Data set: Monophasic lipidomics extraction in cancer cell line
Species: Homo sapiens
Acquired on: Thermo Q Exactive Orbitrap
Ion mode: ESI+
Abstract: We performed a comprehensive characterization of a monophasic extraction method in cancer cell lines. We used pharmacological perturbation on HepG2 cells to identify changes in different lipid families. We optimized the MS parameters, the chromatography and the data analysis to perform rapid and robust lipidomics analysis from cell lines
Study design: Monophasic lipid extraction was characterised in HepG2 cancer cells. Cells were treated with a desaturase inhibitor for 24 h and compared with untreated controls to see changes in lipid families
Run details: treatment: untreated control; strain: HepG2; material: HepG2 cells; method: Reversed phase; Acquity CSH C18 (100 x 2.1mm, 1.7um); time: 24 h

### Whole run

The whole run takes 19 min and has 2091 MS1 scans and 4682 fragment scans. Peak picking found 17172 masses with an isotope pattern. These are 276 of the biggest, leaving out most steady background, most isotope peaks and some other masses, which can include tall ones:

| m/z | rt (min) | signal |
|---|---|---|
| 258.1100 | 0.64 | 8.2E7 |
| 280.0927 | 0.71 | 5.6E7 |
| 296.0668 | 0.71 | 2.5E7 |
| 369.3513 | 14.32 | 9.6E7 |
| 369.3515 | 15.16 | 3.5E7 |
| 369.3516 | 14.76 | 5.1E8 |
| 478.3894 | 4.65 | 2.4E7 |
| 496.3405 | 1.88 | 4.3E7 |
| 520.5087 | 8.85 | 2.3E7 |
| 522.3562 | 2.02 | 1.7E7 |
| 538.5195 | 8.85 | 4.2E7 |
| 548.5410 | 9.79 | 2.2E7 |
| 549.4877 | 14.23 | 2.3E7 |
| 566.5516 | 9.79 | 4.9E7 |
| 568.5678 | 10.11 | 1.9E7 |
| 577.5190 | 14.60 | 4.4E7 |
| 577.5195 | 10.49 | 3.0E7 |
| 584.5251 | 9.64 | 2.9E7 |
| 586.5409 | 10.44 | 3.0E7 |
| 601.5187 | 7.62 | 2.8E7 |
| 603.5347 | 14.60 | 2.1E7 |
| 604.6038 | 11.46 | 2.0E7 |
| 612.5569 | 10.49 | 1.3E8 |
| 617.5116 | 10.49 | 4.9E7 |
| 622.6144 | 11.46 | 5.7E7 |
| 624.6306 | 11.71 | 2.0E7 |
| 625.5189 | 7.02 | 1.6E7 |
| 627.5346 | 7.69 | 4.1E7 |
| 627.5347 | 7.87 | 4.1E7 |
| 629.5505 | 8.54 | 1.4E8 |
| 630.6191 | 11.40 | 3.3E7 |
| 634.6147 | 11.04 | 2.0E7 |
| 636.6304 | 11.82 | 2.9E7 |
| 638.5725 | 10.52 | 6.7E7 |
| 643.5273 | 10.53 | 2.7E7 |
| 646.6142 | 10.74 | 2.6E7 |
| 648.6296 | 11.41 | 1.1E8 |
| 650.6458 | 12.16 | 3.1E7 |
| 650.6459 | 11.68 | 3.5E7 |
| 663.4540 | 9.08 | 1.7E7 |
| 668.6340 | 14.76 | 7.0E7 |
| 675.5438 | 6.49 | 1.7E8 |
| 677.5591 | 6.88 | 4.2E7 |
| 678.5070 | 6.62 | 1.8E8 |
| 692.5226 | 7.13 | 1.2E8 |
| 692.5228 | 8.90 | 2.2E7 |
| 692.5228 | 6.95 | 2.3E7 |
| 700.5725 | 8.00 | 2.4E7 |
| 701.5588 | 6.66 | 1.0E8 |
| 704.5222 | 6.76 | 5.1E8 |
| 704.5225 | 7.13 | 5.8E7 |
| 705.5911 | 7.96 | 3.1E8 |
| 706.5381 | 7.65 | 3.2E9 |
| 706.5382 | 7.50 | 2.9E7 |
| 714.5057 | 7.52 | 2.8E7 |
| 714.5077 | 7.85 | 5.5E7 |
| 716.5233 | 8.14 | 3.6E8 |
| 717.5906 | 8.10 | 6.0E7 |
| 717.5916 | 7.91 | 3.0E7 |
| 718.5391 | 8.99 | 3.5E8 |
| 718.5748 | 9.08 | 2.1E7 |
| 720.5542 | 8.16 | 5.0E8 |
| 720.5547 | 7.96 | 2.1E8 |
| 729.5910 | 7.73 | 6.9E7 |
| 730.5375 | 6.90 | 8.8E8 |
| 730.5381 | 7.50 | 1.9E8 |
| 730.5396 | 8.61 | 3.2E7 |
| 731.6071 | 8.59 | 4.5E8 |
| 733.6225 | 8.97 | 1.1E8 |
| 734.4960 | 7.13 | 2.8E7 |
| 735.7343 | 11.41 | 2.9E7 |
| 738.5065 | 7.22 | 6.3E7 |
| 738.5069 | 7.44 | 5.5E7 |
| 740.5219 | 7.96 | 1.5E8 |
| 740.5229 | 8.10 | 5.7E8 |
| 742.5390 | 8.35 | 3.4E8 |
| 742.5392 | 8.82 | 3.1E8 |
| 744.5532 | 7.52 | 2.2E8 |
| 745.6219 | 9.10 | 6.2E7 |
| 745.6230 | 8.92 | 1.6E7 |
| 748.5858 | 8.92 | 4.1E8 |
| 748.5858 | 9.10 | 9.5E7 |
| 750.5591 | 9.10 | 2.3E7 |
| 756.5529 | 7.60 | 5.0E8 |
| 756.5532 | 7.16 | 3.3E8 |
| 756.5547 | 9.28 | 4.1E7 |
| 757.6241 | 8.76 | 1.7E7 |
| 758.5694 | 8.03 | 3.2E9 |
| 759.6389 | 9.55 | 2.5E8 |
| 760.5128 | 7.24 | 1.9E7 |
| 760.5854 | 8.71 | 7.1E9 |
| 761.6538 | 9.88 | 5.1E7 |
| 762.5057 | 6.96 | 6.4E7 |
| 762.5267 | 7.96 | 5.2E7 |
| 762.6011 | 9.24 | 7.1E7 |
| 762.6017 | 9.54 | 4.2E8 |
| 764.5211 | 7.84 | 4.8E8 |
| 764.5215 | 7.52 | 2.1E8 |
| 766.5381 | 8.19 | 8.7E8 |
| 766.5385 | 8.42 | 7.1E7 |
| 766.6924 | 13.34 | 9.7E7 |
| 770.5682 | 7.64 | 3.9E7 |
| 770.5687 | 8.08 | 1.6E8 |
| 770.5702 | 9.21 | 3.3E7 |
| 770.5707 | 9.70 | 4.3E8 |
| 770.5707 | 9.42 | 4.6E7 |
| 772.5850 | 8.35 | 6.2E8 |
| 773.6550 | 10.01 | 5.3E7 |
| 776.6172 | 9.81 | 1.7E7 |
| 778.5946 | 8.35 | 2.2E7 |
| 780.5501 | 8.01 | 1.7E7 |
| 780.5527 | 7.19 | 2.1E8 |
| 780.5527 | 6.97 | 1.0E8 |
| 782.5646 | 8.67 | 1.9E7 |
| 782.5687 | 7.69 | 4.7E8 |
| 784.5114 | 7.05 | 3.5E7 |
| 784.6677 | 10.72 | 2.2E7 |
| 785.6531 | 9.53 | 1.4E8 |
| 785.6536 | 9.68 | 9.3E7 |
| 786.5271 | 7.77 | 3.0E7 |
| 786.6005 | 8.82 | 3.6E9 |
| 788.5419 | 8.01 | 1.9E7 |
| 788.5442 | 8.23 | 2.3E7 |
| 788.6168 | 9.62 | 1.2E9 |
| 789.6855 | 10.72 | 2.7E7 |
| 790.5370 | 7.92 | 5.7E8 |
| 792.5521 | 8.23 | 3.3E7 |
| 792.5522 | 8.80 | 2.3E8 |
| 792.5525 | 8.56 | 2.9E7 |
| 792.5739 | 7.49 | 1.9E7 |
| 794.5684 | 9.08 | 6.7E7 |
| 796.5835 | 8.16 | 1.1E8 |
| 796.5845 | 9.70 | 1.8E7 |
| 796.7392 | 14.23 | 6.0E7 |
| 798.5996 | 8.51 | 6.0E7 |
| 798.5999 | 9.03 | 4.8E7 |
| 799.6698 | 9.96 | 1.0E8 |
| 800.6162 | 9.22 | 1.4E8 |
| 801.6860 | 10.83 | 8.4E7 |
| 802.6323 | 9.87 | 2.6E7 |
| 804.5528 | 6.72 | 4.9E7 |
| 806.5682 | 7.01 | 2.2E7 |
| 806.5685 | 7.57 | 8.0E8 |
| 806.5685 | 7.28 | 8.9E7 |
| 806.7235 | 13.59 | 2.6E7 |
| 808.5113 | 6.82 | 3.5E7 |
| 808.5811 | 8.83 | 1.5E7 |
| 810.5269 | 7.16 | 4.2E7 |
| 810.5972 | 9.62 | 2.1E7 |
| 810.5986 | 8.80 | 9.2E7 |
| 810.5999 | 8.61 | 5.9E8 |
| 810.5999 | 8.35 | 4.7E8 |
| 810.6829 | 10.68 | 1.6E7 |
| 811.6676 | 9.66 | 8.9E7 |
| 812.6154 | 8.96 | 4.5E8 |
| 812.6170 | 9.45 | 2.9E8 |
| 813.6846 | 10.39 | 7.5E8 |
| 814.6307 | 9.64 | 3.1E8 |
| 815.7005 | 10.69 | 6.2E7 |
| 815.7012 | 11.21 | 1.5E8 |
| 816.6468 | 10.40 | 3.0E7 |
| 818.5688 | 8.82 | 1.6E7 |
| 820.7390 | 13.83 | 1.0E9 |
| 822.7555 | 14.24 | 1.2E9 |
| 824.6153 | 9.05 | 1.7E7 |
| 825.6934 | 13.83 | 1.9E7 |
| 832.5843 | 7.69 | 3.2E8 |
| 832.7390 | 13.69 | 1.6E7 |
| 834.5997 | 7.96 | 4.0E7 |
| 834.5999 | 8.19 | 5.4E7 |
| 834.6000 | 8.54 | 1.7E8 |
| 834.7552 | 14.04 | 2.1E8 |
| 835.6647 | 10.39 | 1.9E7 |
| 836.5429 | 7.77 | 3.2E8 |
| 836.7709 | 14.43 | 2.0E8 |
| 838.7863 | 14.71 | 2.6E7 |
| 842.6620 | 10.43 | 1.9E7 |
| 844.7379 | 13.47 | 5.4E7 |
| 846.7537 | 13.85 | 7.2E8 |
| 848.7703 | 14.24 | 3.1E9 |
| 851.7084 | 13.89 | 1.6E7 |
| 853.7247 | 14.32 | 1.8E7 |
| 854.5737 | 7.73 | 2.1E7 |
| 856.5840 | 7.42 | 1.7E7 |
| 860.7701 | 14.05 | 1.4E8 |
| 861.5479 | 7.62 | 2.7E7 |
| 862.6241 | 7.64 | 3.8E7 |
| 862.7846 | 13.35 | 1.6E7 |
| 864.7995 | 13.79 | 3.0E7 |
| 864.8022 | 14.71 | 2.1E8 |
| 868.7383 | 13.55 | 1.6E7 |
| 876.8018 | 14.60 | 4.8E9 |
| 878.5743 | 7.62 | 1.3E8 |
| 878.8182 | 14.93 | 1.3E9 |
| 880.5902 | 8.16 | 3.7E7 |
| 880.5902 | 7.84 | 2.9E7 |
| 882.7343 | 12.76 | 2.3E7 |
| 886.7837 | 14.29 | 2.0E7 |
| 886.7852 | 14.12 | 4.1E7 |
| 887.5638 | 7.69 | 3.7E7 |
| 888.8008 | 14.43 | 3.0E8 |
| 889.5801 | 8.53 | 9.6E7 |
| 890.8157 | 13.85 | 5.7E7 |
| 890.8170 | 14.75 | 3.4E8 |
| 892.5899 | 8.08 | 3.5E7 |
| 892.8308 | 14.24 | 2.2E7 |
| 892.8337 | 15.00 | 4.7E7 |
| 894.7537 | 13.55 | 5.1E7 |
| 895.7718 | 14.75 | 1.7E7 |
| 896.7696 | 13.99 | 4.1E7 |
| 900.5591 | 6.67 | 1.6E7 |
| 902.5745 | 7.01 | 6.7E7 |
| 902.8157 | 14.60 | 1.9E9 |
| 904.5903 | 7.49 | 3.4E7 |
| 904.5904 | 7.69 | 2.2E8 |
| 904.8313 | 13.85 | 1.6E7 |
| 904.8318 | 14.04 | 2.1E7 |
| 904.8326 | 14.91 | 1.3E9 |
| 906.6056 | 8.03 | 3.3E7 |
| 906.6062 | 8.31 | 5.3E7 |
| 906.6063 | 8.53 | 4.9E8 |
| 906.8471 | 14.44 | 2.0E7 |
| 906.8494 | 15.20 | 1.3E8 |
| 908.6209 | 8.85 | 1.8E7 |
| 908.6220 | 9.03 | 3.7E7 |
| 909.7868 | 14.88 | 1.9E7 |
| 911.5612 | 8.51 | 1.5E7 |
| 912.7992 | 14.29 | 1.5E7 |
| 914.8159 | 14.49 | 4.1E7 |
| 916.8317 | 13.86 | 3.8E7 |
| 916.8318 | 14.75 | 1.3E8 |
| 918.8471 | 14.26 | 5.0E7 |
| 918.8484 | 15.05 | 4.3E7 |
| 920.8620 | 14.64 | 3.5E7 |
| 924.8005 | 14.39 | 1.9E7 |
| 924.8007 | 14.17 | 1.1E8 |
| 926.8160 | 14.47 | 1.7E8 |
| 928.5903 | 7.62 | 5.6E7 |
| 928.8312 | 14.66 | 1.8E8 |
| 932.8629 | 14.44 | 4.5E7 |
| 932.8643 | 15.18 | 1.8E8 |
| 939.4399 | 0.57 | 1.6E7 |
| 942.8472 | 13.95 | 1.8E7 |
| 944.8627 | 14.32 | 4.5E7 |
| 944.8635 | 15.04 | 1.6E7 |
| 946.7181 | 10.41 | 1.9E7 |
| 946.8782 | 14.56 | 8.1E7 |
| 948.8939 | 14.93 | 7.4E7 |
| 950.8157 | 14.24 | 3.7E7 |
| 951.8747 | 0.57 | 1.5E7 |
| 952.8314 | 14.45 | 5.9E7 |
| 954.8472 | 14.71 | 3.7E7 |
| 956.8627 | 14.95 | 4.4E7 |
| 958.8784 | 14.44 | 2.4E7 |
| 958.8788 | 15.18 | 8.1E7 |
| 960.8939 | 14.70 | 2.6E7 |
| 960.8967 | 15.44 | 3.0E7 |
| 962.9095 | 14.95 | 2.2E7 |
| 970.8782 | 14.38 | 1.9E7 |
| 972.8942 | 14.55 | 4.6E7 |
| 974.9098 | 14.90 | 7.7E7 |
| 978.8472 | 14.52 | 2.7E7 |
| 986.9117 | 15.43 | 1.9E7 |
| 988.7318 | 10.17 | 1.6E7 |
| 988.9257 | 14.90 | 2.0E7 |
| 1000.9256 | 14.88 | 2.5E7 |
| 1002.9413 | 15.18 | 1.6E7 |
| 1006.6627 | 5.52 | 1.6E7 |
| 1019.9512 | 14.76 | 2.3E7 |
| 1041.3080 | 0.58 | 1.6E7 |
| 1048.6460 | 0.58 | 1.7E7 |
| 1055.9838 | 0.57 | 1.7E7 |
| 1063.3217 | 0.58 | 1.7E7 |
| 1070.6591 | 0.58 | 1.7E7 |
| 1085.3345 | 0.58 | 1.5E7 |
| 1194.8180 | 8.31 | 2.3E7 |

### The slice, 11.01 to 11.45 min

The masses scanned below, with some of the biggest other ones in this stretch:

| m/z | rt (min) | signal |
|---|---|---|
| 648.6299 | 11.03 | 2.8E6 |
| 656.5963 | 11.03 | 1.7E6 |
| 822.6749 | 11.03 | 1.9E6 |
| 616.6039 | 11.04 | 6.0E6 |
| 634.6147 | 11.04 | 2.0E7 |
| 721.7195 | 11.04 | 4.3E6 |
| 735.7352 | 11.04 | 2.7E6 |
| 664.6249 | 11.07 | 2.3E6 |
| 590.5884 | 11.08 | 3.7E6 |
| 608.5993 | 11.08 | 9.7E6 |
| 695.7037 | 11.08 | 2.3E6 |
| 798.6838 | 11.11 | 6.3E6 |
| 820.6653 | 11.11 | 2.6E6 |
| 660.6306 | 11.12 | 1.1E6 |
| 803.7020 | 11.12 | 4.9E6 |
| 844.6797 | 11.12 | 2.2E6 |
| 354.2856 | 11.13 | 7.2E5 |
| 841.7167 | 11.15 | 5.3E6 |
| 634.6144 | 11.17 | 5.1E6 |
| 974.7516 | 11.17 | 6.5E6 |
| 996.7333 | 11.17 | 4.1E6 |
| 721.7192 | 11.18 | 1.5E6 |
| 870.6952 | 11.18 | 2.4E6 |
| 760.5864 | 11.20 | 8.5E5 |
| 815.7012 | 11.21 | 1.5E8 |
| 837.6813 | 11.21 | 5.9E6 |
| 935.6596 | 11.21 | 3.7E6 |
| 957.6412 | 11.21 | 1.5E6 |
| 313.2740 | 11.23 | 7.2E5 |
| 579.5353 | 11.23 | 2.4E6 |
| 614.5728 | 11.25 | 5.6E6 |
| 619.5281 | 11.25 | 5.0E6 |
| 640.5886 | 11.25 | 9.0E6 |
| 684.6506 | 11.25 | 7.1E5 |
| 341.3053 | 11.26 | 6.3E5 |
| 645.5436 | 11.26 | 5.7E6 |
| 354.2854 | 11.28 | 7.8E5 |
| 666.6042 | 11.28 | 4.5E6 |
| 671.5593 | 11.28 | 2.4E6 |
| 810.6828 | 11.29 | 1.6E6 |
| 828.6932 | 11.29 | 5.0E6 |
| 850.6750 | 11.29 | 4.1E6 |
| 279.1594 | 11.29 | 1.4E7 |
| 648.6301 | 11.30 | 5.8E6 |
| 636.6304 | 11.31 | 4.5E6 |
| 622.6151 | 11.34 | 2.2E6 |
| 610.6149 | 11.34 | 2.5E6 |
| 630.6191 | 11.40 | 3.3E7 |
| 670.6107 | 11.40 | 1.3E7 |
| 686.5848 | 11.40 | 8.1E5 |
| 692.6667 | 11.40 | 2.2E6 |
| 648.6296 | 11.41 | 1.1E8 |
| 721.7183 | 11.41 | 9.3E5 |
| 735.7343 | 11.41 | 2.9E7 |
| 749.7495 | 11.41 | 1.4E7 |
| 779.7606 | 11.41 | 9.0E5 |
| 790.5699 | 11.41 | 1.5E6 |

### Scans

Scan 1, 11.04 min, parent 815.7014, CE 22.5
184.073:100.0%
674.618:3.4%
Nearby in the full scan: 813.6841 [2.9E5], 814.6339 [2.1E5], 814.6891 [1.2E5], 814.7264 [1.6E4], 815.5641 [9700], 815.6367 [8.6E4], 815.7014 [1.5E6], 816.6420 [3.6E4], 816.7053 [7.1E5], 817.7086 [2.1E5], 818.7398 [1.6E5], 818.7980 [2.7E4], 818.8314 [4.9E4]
[M+H]+ of SM 42:1;O2, C47H95N2O6P (rule-based lipid annotation). Only the total of carbons and double bonds is known.
Fragment ions:
- 184.073: C5H15NO4P+

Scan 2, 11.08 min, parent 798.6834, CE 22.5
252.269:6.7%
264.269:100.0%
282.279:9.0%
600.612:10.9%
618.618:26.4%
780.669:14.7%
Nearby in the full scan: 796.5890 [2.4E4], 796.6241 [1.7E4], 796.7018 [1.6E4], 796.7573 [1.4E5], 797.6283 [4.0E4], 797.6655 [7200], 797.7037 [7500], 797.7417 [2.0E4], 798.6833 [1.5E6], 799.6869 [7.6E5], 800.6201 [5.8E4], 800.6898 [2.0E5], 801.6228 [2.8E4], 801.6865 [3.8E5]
Lipid: HexCer 18:1;O2/23:0 (C47H91NO8, [M+H]+).
Fragment ions:
- 252.269: C17H34N+
- 264.269: C18H34N+
- 282.279: C18H36NO+
- 618.618: C41H80NO2+
- 780.669: C47H90NO7+ (loss of H2O)

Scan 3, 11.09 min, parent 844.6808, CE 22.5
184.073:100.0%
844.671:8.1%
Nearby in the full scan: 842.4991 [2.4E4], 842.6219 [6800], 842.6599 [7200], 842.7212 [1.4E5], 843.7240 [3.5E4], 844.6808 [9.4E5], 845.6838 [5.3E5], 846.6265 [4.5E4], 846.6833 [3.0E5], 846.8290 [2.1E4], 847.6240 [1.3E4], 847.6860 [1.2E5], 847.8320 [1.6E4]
Level 3: PC 40:1 | C48H94NO8P | [M+H]+. Only the total of carbons and double bonds is known.
Fragment ions:
- 184.073: C5H15NO4P+
- 844.671: precursor

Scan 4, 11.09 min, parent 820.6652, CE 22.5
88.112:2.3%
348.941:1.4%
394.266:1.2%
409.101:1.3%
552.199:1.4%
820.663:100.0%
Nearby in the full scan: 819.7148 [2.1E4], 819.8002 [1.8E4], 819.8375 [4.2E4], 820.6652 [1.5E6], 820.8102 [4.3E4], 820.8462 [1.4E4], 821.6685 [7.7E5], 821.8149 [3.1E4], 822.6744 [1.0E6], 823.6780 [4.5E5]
Elutes with scan 2, and the two masses fit one molecule, C47H91NO8, as [M+H]+ there and [M+Na]+ here. The ion is then C47H91NNaO8+.

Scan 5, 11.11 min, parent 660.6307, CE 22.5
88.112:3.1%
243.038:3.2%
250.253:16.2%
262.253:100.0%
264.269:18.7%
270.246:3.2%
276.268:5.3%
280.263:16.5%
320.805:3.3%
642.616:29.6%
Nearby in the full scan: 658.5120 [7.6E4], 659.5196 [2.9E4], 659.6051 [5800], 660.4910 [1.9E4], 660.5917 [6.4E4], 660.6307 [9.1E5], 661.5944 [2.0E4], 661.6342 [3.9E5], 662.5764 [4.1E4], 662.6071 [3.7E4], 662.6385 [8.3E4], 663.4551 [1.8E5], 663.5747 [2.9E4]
A weak lead: Cer 43:3;O2, C43H81NO3, [M+H]+. (p = 0.60).
Fragment ions:
- 250.253: C17H32N+
- 262.253: C18H32N+
- 264.269: C18H34N+
- 276.268: C19H34N+
- 280.263: C18H34NO+
- 642.616: C43H80NO2+ (loss of H2O)

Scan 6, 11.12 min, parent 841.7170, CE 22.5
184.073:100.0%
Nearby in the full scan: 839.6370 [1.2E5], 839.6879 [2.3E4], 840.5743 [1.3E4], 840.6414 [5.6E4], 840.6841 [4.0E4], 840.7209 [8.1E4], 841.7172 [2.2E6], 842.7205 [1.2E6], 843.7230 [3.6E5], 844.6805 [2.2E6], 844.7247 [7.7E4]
Likely formula C49H97N2O6P ([M+H]+, ion C49H98N2O6P+). (p = 0.72).
Fragment ions:
- 184.073: C5H15NO4P+

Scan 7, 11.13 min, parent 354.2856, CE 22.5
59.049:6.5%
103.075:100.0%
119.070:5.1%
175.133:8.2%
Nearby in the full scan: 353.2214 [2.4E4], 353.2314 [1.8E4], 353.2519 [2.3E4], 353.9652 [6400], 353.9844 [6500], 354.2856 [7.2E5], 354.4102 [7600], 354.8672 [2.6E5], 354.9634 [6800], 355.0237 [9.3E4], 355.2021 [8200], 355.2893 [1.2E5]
Likely formula C17H36O6 ([M+NH4]+, ion C17H40NO6+). (p = 0.92).
Ranked candidates for C17H36O6 [M+NH4]+:
- CCCCOCCOCCOCOCCOCCOCCCC 24%
- none of these 76%
Fragment ions:
- 59.049: C3H7O+
- 103.075: C5H11O2+
- 119.070: C5H11O3+
- 175.133: C9H19O3+

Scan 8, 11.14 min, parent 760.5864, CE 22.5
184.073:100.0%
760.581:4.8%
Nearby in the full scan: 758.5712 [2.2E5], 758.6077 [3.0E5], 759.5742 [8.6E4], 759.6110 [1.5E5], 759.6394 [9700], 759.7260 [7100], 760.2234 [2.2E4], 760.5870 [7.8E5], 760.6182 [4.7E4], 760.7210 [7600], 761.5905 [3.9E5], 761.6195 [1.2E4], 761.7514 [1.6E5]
[M+H]+ of PC 34:1, C42H82NO8P (rule-based lipid annotation).
Fragment ions:
- 184.073: C5H15NO4P+
- 760.581: precursor

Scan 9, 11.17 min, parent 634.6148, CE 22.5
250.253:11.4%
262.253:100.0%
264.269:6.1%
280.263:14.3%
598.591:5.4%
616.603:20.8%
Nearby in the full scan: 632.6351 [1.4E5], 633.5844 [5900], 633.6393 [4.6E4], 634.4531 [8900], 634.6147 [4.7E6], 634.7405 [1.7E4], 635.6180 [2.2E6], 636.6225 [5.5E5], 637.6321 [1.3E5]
Likely formula C41H79NO3 ([M+H]+, ion C41H80NO3+). (p = 0.96).
Fragment ions:
- 250.253: C17H32N+
- 262.253: C18H32N+
- 264.269: C18H34N+
- 280.263: C18H34NO+
- 598.591: C41H76NO+ (loss of 2 H2O)
- 616.603: C41H78NO2+ (loss of H2O)

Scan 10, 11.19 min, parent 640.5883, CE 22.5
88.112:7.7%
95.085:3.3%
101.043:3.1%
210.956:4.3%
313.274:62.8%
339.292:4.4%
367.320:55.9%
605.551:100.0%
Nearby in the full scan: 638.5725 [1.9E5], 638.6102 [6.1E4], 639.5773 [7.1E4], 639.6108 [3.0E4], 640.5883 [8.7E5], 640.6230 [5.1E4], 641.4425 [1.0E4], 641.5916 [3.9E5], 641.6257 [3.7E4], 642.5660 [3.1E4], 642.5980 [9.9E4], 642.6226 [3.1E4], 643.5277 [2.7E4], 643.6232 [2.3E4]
The fragments point to diacylglycerol: DG 16:0_20:1, C39H74O5, [M+NH4]+. Chain lengths come from the fragments; sn-positions and double-bond positions are open.
Fragment ions:
- 88.112: C5H14N+
- 313.274: C19H37O3+
- 367.320: C23H43O3+
- 605.551: C39H73O4+ (loss of H2O + NH3)

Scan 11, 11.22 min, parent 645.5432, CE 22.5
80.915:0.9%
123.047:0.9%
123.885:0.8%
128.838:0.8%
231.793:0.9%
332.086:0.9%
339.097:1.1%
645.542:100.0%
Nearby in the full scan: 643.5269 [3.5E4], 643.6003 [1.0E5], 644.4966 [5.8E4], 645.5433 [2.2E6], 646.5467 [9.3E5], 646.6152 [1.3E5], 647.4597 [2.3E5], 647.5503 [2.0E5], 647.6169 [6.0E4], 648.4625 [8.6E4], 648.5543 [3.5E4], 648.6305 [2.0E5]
Elutes with scan 10, and together they fit one molecule, C39H74O5, as [M+NH4]+ there and [M+Na]+ here. So this ion is probably C39H74NaO5+.

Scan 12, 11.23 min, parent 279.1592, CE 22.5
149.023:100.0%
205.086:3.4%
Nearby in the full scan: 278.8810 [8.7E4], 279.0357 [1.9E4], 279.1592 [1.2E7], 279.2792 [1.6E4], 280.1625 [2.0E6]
Ion formula C16H23O4+; adduct and structure open. (p = 1.00). Likely class: Benzene and substituted derivatives.
Ranked candidates for C16H22O4 [M+H]+:
- Dibutyl phthalate, CCCCOC(=O)c1ccccc1C(=O)OCCCC 44%
- Diisobutyl phthalate, CC(C)COC(=O)c1ccccc1C(=O)OCC(C)C 7%
- Butyl isobutyl phthalate, CCCCOC(=O)c1ccccc1C(=O)OCC(C)C 6%
- Octyl hydrogen phthalate, CCCCCCCCOC(=O)c1ccccc1C(=O)O 4%
- none of these 39%
Fragment ions:
- 149.023: C8H5O3+

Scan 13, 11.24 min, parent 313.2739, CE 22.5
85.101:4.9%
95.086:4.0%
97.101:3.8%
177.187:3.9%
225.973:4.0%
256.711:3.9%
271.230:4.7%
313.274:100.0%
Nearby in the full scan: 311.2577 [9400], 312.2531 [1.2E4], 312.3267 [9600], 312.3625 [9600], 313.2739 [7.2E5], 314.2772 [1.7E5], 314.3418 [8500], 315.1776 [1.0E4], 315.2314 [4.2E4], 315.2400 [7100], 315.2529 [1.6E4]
Elutes with scan 10, whose fragments include this mass, so it may be a piece broken off in the ion source. Without that clue: Best ion formula, uncertain: C19H37O3+.

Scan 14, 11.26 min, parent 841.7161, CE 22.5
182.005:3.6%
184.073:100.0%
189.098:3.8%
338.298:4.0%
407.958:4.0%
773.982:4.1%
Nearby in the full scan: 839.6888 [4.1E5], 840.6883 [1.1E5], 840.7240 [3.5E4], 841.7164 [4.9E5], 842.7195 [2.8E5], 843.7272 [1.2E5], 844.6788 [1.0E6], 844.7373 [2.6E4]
Lipid: SM 44:2;O2 (C49H97N2O6P, [M+H]+). Sum composition; the individual chains are not resolved.
Fragment ions:
- 184.073: C5H15NO4P+

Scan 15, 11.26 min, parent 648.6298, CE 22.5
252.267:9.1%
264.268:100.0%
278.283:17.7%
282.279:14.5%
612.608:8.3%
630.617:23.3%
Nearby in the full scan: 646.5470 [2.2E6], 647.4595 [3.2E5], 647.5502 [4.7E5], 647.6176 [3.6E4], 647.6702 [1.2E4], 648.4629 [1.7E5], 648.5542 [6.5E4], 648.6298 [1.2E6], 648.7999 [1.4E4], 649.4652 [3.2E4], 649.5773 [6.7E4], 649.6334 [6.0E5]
Cer 18:1;O2/24:1, C42H81NO3, [M+H]+; ceramide by its class-specific fragments. Double-bond positions are not determined.
Fragment ions:
- 252.267: C17H34N+
- 264.268: C18H34N+
- 278.283: C19H36N+
- 282.279: C18H36NO+
- 612.608: C42H78NO+ (loss of 2 H2O)
- 630.617: C42H80NO2+ (loss of H2O)

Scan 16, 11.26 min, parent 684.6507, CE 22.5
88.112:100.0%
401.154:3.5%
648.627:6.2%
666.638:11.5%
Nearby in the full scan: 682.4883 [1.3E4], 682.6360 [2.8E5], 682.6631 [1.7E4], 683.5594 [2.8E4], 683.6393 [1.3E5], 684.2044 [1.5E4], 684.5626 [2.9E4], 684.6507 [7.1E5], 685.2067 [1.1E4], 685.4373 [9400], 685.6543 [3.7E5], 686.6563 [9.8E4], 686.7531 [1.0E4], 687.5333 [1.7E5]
Best ion formula, uncertain: C42H86NO5+. (p = 0.83).
Fragment ions:
- 88.112: C5H14N+
- 648.627: C42H82NO3+ (loss of 2 H2O)
- 666.638: C42H84NO4+ (loss of H2O)

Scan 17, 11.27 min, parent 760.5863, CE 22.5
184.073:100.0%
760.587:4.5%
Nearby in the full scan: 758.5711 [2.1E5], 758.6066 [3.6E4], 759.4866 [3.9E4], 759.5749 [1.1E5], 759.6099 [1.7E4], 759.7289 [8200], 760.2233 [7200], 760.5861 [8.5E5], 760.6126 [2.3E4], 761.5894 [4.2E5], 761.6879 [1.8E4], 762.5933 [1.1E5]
Lipid: PC 34:1 (C42H82NO8P, [M+H]+). Only the total of carbons and double bonds is known.
Fragment ions:
- 184.073: C5H15NO4P+
- 760.587: precursor

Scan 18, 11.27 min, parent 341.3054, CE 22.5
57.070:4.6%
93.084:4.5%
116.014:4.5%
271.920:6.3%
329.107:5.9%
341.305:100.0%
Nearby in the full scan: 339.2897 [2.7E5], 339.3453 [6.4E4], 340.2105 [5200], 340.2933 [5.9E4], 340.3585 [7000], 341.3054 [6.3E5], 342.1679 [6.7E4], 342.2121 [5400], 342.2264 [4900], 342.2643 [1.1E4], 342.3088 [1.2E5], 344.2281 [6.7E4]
Ion formula C21H41O3+; adduct and structure open. A better scan would help confirm this.

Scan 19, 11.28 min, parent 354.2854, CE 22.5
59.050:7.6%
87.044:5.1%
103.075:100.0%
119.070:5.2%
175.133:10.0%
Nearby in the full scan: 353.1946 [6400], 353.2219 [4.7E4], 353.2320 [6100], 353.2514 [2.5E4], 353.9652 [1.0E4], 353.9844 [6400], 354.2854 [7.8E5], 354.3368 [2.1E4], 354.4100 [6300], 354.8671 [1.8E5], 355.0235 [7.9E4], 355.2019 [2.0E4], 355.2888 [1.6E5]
Likely formula C17H36O6 ([M+NH4]+, ion C17H40NO6+). (p = 0.93).
Ranked candidates for C17H36O6 [M+NH4]+:
- CCCCOCCOCCOCOCCOCCOCCCC 24%
- none of these 76%
Fragment ions:
- 59.050: C3H7O+
- 87.044: C4H7O2+
- 103.075: C5H11O2+
- 119.070: C5H11O3+
- 175.133: C9H19O3+

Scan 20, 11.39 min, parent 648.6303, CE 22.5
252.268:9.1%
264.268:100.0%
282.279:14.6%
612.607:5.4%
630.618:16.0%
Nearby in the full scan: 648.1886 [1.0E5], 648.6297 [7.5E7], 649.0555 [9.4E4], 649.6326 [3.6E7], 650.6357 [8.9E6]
The fragments point to ceramide: Cer 18:1;O2/24:1, C42H81NO3, [M+H]+.
Fragment ions:
- 252.268: C17H34N+
- 264.268: C18H34N+
- 282.279: C18H36NO+
- 612.607: C42H78NO+ (loss of 2 H2O)
- 630.618: C42H80NO2+ (loss of H2O)

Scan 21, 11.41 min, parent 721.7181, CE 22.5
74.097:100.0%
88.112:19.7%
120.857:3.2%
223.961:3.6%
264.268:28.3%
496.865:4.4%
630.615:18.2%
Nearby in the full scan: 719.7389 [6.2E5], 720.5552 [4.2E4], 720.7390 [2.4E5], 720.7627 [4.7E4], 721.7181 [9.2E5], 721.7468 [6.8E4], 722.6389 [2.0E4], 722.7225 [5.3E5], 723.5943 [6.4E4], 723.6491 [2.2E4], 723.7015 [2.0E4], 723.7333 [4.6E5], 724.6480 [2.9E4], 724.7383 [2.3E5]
Low-mass fragments fit 88.112 C5H14N+, 74.097 C4H12N+. Formula candidates: C46H93N2O3+ 0.27. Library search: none.

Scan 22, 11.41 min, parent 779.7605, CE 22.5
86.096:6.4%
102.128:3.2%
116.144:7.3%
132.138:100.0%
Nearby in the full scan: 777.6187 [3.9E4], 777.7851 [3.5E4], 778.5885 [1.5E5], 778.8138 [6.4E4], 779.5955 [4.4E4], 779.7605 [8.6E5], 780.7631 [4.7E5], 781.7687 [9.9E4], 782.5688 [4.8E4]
Low-mass fragments fit 132.138 C7H18NO+, 116.144 C7H18N+, 86.096 C5H12N+. No confident formula. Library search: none.

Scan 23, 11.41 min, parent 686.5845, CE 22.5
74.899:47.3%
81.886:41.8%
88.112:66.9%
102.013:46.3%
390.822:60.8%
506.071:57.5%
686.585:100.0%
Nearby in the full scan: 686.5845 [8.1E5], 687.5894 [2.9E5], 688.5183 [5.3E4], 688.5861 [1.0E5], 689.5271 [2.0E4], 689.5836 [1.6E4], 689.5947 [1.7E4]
Elutes with scan 20, and the two masses fit one molecule, C42H81NO3, as [M+H]+ there and [M+K]+ here. So this ion is probably C42H81KNO3+.

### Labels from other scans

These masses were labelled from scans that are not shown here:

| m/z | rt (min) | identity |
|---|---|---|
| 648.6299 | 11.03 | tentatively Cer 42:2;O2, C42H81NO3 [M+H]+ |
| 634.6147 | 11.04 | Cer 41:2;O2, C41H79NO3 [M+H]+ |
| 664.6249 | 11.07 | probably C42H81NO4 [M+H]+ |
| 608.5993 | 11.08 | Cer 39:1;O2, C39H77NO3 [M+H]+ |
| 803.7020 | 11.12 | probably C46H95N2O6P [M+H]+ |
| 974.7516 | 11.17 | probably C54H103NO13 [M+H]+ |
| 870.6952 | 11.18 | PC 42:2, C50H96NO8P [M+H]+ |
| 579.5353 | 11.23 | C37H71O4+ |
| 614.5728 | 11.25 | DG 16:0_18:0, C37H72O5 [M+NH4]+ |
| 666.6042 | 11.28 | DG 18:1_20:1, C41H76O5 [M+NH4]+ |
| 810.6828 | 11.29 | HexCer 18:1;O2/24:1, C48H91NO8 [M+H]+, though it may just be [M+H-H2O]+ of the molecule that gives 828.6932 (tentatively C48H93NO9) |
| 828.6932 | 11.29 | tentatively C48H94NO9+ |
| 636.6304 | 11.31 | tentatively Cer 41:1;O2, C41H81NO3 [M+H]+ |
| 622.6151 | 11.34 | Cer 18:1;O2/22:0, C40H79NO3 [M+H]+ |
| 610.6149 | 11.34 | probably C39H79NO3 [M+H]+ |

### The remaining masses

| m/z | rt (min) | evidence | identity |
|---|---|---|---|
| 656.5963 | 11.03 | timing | probably [M+Na]+ of the molecule that gives 634.6147 (Cer 41:2;O2) |
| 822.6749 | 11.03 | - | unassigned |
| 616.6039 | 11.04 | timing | probably [M+H-H2O]+ of the molecule that gives 634.6147 (Cer 41:2;O2) |
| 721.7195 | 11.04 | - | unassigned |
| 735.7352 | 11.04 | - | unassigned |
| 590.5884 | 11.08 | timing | probably [M+H-H2O]+ of the molecule that gives 608.5993 (Cer 39:1;O2) |
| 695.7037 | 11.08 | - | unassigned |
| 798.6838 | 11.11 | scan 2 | HexCer 18:1;O2/23:0, C47H91NO8 [M+H]+ |
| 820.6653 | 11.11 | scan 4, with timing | probably [M+Na]+ of the molecule that gives 798.6838 (HexCer 18:1;O2/23:0) |
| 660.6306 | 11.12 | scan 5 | tentatively Cer 43:3;O2, C43H81NO3 [M+H]+ |
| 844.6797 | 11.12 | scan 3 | PC 40:1, C48H94NO8P [M+H]+ |
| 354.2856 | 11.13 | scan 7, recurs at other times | probably C17H36O6 [M+NH4]+ (perhaps background, or a peak's tail) |
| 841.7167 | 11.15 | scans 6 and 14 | SM 44:2;O2, C49H97N2O6P [M+H]+ |
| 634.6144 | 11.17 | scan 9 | probably C41H79NO3 [M+H]+ |
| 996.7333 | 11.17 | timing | probably [M+Na]+ of the molecule that gives 974.7516 (C54H103NO13) |
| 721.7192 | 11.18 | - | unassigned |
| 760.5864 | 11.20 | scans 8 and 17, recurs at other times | PC 34:1, C42H82NO8P [M+H]+ (perhaps background, or a peak's tail) |
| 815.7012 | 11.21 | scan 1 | SM 42:1;O2, C47H95N2O6P [M+H]+ |
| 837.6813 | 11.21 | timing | probably [M+Na]+ of the molecule that gives 815.7012 (SM 42:1;O2) |
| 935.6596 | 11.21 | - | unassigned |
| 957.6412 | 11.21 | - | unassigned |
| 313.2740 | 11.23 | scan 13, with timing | C19H37O3+, probably an in-source fragment of the molecule that gives 640.5886 (DG 16:0_20:1) |
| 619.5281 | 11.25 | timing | probably [M+Na]+ of the molecule that gives 614.5728 (DG 16:0_18:0) |
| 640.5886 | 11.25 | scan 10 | DG 16:0_20:1, C39H74O5 [M+NH4]+ |
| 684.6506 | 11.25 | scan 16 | tentatively C42H86NO5+ |
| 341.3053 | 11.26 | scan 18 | probably C21H41O3+ |
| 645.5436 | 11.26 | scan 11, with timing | probably [M+Na]+ of the molecule that gives 640.5886 (DG 16:0_20:1) |
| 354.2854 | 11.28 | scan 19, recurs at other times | probably C17H36O6 [M+NH4]+ (perhaps background, or a peak's tail) |
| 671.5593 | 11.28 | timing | probably [M+Na]+ of the molecule that gives 666.6042 (DG 18:1_20:1) |
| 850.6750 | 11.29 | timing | probably [M+Na]+ of the molecule that gives 828.6932 (tentatively C48H93NO9) |
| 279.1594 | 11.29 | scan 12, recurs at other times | C16H23O4+ (perhaps background, or a peak's tail) |
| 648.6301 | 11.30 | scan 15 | Cer 18:1;O2/24:1, C42H81NO3 [M+H]+ |
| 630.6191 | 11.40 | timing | probably [M+H-H2O]+ of the molecule that gives 648.6296 (Cer 18:1;O2/24:1) |
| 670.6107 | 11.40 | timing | probably [M+Na]+ of the molecule that gives 648.6296 (Cer 18:1;O2/24:1) |
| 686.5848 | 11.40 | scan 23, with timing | probably [M+K]+ of the molecule that gives 648.6296 (Cer 18:1;O2/24:1) |
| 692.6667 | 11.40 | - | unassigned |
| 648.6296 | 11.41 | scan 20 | Cer 18:1;O2/24:1, C42H81NO3 [M+H]+ |
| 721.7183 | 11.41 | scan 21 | unassigned |
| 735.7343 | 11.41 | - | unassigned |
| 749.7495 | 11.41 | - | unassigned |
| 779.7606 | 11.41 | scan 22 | unassigned |
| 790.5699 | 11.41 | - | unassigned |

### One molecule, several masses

- At 11.04 min, 3 masses probably come from one molecule, Cer 41:2;O2 (C41H79NO3): 634.6147 [M+H]+, 656.5963 [M+Na]+ and 616.6039 [M+H-H2O]+.
- At 11.08 min, 2 masses probably come from one molecule, Cer 39:1;O2 (C39H77NO3): 608.5993 [M+H]+ and 590.5884 [M+H-H2O]+.
- At 11.11 min, 2 masses probably come from one molecule, HexCer 18:1;O2/23:0 (C47H91NO8): 798.6838 [M+H]+ and 820.6653 [M+Na]+.
- At 11.17 min, 2 masses probably come from one molecule, C54H103NO13: 974.7516 [M+H]+ and 996.7333 [M+Na]+.
- At 11.21 min, 2 masses probably come from one molecule, SM 42:1;O2 (C47H95N2O6P): 815.7012 [M+H]+ and 837.6813 [M+Na]+.
- At 11.25 min, 2 masses probably come from one molecule, DG 16:0_18:0 (C37H72O5): 614.5728 [M+NH4]+ and 619.5281 [M+Na]+.
- At 11.25 min, 3 masses probably come from one molecule, DG 16:0_20:1 (C39H74O5): 640.5886 [M+NH4]+, 645.5436 [M+Na]+ and 313.2740 fragment.
- At 11.28 min, 2 masses probably come from one molecule, DG 18:1_20:1 (C41H76O5): 666.6042 [M+NH4]+ and 671.5593 [M+Na]+.
- At 11.29 min, 2 masses probably come from one molecule, C48H93NO9: 828.6932 [M+H]+ and 850.6750 [M+Na]+.
- At 11.41 min, 4 masses probably come from one molecule, Cer 18:1;O2/24:1 (C42H81NO3): 648.6296 [M+H]+, 670.6107 [M+Na]+, 686.5848 [M+K]+ and 630.6191 [M+H-H2O]+.